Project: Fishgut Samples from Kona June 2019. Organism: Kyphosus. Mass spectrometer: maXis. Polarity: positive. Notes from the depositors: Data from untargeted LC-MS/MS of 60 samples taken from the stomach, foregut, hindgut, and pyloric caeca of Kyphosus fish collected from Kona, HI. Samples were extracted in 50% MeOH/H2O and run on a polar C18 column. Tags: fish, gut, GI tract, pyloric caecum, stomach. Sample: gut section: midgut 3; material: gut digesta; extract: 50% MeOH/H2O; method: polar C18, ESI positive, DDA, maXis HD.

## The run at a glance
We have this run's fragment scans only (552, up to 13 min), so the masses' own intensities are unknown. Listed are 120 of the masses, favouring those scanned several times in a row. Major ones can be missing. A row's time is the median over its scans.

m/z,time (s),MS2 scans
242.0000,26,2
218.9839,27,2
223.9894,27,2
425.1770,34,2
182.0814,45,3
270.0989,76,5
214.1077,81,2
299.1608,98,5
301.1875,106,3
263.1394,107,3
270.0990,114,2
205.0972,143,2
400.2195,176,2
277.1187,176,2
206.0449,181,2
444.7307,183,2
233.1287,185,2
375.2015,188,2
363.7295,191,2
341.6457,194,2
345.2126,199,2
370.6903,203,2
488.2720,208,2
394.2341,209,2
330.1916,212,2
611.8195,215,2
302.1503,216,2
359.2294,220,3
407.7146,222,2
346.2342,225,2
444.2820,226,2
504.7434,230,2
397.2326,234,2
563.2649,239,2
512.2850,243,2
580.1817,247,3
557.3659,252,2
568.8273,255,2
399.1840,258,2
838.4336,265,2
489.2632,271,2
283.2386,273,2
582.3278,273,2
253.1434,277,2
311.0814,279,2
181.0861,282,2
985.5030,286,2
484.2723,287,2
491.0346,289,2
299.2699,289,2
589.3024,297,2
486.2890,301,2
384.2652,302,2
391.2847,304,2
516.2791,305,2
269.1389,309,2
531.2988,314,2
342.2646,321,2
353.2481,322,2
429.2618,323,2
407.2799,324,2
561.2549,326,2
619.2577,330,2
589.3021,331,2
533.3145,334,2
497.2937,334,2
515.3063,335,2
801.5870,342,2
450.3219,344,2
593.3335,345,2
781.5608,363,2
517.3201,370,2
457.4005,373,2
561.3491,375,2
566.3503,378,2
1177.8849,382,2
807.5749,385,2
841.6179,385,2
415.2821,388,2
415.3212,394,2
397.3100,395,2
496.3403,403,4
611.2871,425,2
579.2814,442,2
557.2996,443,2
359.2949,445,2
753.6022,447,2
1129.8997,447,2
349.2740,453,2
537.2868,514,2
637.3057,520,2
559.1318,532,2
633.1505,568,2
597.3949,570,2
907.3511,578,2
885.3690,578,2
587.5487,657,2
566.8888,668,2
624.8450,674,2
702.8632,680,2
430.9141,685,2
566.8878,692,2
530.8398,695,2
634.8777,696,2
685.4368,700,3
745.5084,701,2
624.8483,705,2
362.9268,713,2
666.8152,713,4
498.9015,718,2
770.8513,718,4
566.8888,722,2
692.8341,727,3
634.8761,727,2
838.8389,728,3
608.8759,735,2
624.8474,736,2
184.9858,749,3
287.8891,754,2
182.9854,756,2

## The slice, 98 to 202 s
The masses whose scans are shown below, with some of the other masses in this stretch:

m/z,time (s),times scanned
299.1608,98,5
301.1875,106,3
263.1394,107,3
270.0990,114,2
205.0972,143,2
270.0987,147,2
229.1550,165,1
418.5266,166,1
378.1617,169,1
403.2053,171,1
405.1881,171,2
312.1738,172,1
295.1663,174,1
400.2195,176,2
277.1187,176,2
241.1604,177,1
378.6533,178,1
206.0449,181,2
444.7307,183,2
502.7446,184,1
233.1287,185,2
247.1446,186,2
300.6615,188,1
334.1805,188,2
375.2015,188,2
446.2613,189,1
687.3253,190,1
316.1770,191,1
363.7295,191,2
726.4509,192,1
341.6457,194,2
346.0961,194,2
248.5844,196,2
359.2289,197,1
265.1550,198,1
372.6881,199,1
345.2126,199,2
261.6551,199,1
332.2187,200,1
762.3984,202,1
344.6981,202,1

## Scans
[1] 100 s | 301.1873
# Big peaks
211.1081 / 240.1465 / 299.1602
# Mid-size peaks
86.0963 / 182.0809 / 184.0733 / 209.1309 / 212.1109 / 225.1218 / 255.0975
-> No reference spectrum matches. Candidate ion formulas, none certain: C13H25N4O4+ 0.16. Small ions: 86.0963 C5H12N+.

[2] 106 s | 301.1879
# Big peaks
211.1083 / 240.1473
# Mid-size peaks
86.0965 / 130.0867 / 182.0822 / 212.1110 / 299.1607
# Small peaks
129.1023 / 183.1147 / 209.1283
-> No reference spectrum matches. No formula scored well. Small ions: 130.0867 C6H12NO2+, 86.0965 C5H12N+.

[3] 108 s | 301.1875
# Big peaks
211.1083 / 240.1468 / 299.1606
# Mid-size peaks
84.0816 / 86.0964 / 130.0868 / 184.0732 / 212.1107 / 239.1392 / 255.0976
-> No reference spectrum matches. Candidate ion formulas, none certain: C13H25N4O4+ 0.20. Small ions: 130.0868 C6H12NO2+, 86.0964 C5H12N+, 84.0816 C5H10N+.

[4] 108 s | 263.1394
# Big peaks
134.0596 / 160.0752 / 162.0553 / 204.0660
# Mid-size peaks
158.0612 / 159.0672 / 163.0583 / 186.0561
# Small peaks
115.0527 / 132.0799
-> The ion is C14H19N2O3+. (p = 0.99).
Chance of each structure for C14H18N2O3 [M+H]+:
0.13 C[N+](C)(C)C(Cc1c[nH]c2ccc(O)cc12)C(=O)[O-]
0.87 other

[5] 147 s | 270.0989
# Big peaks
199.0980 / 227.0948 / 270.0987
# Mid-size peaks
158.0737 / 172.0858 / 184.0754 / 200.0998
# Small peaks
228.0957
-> Best ion formula, uncertain: C13H12N5O2+. The call may need more than this one scan. (p = 0.68).
Chance of each structure for C13H11N5O2 [M+H]+:
0.04 Cn1c(=O)[nH]c(=O)c2c1nc1n2Cc2ccccc2N1 (in silico)
0.04 Cn1c(=O)[nH]c(=O)c2c1nc1n(C)c3ccccc3n21 (in silico)
0.03 O=c1[nH]cc(-c2cc(C3CC3)c3nccn3n2)c(=O)[nH]1
0.89 other

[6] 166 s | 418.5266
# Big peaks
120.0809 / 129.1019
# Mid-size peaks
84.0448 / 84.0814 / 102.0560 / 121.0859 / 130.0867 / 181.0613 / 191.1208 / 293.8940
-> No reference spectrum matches. No formula scored well. Small ions: 130.0867 C6H12NO2+, 120.0809 C8H10N+, 84.0814 C5H10N+, 84.0448 C4H6NO+.

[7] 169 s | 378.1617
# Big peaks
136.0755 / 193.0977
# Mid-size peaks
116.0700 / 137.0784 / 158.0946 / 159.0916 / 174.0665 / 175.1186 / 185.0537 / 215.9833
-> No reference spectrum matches. No formula scored well. Small ions: 159.0916 C10H11N2+, 116.0700 C5H10NO2+.

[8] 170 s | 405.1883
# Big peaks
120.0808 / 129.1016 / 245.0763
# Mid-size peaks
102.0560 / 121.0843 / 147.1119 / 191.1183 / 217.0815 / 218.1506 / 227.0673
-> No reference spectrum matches. No formula scored well. Small ions: 120.0808 C8H10N+.

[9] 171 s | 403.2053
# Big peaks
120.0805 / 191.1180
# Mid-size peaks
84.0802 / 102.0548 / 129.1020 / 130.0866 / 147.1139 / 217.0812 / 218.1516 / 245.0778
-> Best ion formula, uncertain: C22H31N2O3S+. (p = 0.52)

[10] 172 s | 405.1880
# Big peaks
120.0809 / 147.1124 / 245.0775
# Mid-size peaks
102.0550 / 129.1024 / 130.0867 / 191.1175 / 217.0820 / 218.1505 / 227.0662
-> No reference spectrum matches. Candidate ion formulas, none certain: C18H25N6O5+ 0.20; C17H29N2O9+ 0.13. Small ions: 147.1124 C6H15N2O2+, 130.0867 C6H12NO2+, 129.1024 C6H13N2O+, 120.0809 C8H10N+, 102.0550 C4H8NO2+.

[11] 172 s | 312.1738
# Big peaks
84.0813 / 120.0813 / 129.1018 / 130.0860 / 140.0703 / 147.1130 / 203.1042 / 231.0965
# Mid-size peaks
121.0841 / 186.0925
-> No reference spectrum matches. Candidate ion formulas, none certain: C15H26N3O2S+ 0.10. Small ions: 147.1130 C6H15N2O2+, 120.0813 C8H10N+, 84.0813 C5H10N+.

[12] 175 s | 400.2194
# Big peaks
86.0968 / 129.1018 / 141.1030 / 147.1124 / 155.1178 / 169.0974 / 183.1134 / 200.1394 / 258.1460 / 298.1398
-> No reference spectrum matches. Candidate ion formulas, none certain: C17H30N5O6+ 0.12. Small ions: 169.0974 C8H13N2O2+, 147.1124 C6H15N2O2+, 141.1030 C7H13N2O+, 86.0968 C5H12N+.

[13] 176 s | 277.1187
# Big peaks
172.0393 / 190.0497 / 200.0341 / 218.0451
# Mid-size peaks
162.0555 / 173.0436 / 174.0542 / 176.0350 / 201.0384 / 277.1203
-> Best ion formula, uncertain: C14H17N2O4+. (p = 0.67)

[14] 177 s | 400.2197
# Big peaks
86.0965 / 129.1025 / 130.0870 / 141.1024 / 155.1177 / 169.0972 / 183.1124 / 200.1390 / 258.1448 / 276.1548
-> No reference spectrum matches. Candidate ion formulas, none certain: C17H30N5O6+ 0.13. Small ions: 169.0972 C8H13N2O2+, 141.1024 C7H13N2O+, 130.0870 C6H12NO2+, 129.1025 C6H13N2O+, 86.0965 C5H12N+.

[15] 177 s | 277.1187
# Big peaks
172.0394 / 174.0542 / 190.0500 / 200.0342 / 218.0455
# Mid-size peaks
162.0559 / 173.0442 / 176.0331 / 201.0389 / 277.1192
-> Best ion formula, uncertain: C14H17N2O4+. (p = 0.67)

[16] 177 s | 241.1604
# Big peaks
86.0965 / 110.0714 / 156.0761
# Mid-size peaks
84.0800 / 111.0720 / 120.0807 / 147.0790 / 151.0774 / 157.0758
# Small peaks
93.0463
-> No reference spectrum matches. No formula scored well.

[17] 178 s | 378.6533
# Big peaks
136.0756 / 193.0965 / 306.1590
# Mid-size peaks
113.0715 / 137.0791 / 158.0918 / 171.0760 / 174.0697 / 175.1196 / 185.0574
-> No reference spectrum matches. No formula scored well. Small ions: 171.0760 C7H11N2O3+, 158.0918 C6H12N3O2+, 113.0715 C5H9N2O+.

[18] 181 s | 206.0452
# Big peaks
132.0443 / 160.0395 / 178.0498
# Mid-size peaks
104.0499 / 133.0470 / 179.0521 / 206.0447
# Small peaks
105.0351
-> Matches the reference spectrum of xanthurenic acid. Formula C10H7NO4, ion [M+H]+, structure O=C(O)c1cc(O)c2cccc(O)c2n1. Class: Organoheterocyclic compounds > Quinolines and derivatives.

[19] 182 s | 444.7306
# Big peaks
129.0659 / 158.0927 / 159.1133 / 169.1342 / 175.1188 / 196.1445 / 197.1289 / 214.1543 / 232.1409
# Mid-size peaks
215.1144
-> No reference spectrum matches. No formula scored well. Small ions: 169.1342 C9H17N2O+, 159.1133 C7H15N2O2+, 129.0659 C5H9N2O2+.

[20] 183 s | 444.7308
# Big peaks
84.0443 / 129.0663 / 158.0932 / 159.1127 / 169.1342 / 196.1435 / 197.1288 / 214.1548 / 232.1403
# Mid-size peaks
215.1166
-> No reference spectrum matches. No formula scored well. Small ions: 169.1342 C9H17N2O+, 129.0663 C5H9N2O2+, 84.0443 C4H6NO+.

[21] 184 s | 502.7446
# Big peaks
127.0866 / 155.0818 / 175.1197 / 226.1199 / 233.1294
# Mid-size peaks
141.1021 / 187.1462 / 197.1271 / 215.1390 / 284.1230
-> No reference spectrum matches. No formula scored well. Small ions: 155.0818 C7H11N2O2+, 127.0866 C6H11N2O+.

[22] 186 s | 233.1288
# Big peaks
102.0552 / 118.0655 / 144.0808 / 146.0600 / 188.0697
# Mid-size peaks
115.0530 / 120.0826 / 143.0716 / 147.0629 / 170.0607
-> [M+H]+ of C13H16N2O2; best candidate, uncertain: 2-(dimethylamino)-3-(1H-indol-3-yl)propanoic acid, CN(C)C(Cc1c[nH]c2ccccc12)C(=O)O. (p = 0.64).
Chance of each structure for C13H16N2O2 [M+H]+:
0.64 2-(dimethylamino)-3-(1H-indol-3-yl)propanoic acid, CN(C)C(Cc1c[nH]c2ccccc12)C(=O)O
0.36 other

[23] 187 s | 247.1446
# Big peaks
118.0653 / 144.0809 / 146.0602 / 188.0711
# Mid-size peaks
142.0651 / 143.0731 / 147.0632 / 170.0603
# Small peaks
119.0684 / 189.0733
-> The ion is C14H19N2O2+. (p = 1.00) Class: Carboxylic acids and derivatives.

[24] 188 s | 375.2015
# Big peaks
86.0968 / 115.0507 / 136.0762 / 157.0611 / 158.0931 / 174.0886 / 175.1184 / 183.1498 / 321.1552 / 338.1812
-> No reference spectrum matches. No formula scored well. Small ions: 157.0611 C6H9N2O3+, 136.0762 C8H10NO+, 86.0968 C5H12N+.

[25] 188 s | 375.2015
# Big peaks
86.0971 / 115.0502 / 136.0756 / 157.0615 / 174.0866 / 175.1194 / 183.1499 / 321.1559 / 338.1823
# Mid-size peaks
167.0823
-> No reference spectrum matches. No formula scored well. Small ions: 174.0866 C6H12N3O3+, 115.0502 C4H7N2O2+, 86.0971 C5H12N+.

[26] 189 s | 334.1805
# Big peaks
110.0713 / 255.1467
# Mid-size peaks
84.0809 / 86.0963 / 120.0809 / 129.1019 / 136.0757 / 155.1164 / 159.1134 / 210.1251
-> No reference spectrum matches. No formula scored well. Small ions: 136.0757 C8H10NO+, 120.0809 C8H10N+, 110.0713 C5H8N3+, 86.0963 C5H12N+, 84.0809 C5H10N+.

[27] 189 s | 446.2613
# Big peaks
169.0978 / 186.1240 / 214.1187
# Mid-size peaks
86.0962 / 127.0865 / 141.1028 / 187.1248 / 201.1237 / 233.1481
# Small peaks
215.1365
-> Ion C19H36N5O7+, likely [M+H]+ of C19H35N5O7; structure open. (p = 0.95).
Chance of each structure for C19H35N5O7 [M+H]+:
0.09 CC(C)CC(NC(=O)C(NC(=O)C(N)CC(N)=O)C(C)C)C(=O)NC(C(=O)O)C(C)O (in silico)
0.05 CCC(C)C(NC(=O)C(NC(=O)C(N)CC(N)=O)C(C)C)C(=O)NC(C(=O)O)C(C)O (in silico)
0.86 other

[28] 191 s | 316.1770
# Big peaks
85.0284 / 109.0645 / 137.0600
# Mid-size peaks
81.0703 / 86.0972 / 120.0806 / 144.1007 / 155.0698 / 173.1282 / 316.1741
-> acylcarnitine; CAR 8:2;O2; C15H25NO6; [M+H]+.

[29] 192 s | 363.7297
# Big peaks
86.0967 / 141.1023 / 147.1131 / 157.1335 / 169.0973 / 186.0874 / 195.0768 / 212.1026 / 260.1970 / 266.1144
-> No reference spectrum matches. No formula scored well. Small ions: 157.1335 C8H17N2O+, 147.1131 C6H15N2O2+, 141.1023 C7H13N2O+, 86.0967 C5H12N+.

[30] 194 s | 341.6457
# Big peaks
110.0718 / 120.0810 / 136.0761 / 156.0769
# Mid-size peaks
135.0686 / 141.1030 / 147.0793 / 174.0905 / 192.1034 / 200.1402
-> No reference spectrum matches. No formula scored well. Small ions: 141.1030 C7H13N2O+, 136.0761 C8H10NO+, 120.0810 C8H10N+.

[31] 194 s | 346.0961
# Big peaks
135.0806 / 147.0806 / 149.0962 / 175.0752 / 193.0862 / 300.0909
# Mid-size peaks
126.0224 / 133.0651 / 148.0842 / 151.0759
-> Ion C14H20NO7S+, likely [M+H]+ of C14H19NO7S; structure open. (p = 0.71)

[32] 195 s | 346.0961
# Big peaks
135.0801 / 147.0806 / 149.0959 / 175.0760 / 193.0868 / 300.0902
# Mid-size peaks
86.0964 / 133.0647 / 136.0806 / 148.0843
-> Ion C14H20NO7S+, likely [M+H]+ of C14H19NO7S; structure open. (p = 0.71)

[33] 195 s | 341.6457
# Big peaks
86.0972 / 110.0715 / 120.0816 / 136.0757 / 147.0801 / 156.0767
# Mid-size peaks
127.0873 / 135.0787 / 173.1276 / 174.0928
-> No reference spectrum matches. No formula scored well. Small ions: 136.0757 C8H10NO+, 127.0873 C6H11N2O+, 120.0816 C8H10N+, 110.0715 C5H8N3+, 86.0972 C5H12N+.

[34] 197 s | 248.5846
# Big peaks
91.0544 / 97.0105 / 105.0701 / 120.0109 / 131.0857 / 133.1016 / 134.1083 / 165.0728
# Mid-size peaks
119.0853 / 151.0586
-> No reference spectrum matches. No formula scored well.

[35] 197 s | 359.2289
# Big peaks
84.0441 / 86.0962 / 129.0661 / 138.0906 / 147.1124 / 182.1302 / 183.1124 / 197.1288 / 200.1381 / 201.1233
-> [M+H]+ of C16H30N4O5; a weak lead is Gln-Val-Leu, CC(C)CC(NC(=O)C(NC(=O)C(N)CCC(N)=O)C(C)C)C(=O)O or something close to it. (p = 0.51).
Chance of each structure for C16H30N4O5 [M+H]+:
0.37 Gln-Val-Leu, CC(C)CC(NC(=O)C(NC(=O)C(N)CCC(N)=O)C(C)C)C(=O)O
0.11 Gln-Val-Ile, CCC(C)C(NC(=O)C(NC(=O)C(N)CCC(N)=O)C(C)C)C(=O)O
0.52 other

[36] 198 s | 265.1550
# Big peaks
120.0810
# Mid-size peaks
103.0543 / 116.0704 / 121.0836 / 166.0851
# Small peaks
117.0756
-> Ion C14H21N2O3+, likely [M+H]+ of C14H20N2O3; structure open. (p = 0.99) Class: Carboxylic acids and derivatives.

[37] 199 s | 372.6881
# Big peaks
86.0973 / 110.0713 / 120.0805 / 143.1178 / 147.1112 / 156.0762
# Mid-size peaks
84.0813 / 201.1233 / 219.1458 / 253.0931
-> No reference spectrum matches. No formula scored well. Small ions: 156.0762 C6H10N3O2+, 143.1178 C7H15N2O+, 120.0805 C8H10N+, 110.0713 C5H8N3+, 84.0813 C5H10N+.

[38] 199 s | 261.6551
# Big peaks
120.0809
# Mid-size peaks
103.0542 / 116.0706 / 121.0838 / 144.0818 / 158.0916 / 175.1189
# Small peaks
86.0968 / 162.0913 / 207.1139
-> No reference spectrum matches. No formula scored well.

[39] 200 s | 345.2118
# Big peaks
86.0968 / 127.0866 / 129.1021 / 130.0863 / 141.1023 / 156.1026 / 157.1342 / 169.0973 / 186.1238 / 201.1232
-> Ion C15H29N4O5+, likely [M+H]+ of C15H28N4O5; structure open. (p = 0.94).
Chance of each structure for C15H28N4O5 [M+H]+:
0.07 Asn-Leu-Val, CC(C)CC(NC(=O)C(N)CC(N)=O)C(=O)NC(C(=O)O)C(C)C
0.05 Asn-Val-Leu, CC(C)CC(NC(=O)C(NC(=O)C(N)CC(N)=O)C(C)C)C(=O)O
0.04 Leu-Asn-Val, CC(C)CC(N)C(=O)NC(CC(N)=O)C(=O)NC(C(=O)O)C(C)C
0.84 other

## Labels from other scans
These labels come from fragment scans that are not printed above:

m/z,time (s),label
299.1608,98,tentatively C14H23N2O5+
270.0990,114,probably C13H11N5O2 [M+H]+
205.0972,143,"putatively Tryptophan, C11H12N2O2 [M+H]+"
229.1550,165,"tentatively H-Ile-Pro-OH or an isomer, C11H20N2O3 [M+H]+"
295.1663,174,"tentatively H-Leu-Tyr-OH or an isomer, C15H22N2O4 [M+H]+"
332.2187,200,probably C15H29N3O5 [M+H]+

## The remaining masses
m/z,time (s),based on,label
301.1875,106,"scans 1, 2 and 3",unknown
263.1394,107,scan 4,C14H19N2O3+
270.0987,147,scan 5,tentatively C13H12N5O2+
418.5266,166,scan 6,unknown
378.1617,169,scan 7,unknown
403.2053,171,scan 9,tentatively C22H31N2O3S+
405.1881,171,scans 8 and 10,unknown
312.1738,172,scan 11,unknown
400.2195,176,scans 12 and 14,unknown
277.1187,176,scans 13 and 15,tentatively C14H17N2O4+
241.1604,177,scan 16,unknown
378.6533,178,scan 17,unknown
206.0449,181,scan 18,"putatively xanthurenic acid, C10H7NO4 [M+H]+"
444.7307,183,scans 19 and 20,unknown
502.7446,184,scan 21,unknown
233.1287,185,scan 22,"tentatively 2-(dimethylamino)-3-(1H-indol-3-yl)propanoic acid, C13H16N2O2 [M+H]+"
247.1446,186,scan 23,C14H19N2O2+
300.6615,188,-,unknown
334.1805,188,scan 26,unknown
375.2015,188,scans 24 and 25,unknown
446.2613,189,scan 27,probably C19H35N5O7 [M+H]+
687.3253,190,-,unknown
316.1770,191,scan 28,"CAR 8:2;O2, C15H25NO6 [M+H]+"
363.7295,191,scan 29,unknown
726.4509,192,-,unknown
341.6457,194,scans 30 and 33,unknown
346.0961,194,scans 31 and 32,probably C14H19NO7S [M+H]+
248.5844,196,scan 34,unknown
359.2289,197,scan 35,"tentatively Gln-Val-Leu or an isomer, C16H30N4O5 [M+H]+"
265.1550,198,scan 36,probably C14H20N2O3 [M+H]+
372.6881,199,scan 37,unknown
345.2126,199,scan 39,probably C15H28N4O5 [M+H]+
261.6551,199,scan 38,unknown
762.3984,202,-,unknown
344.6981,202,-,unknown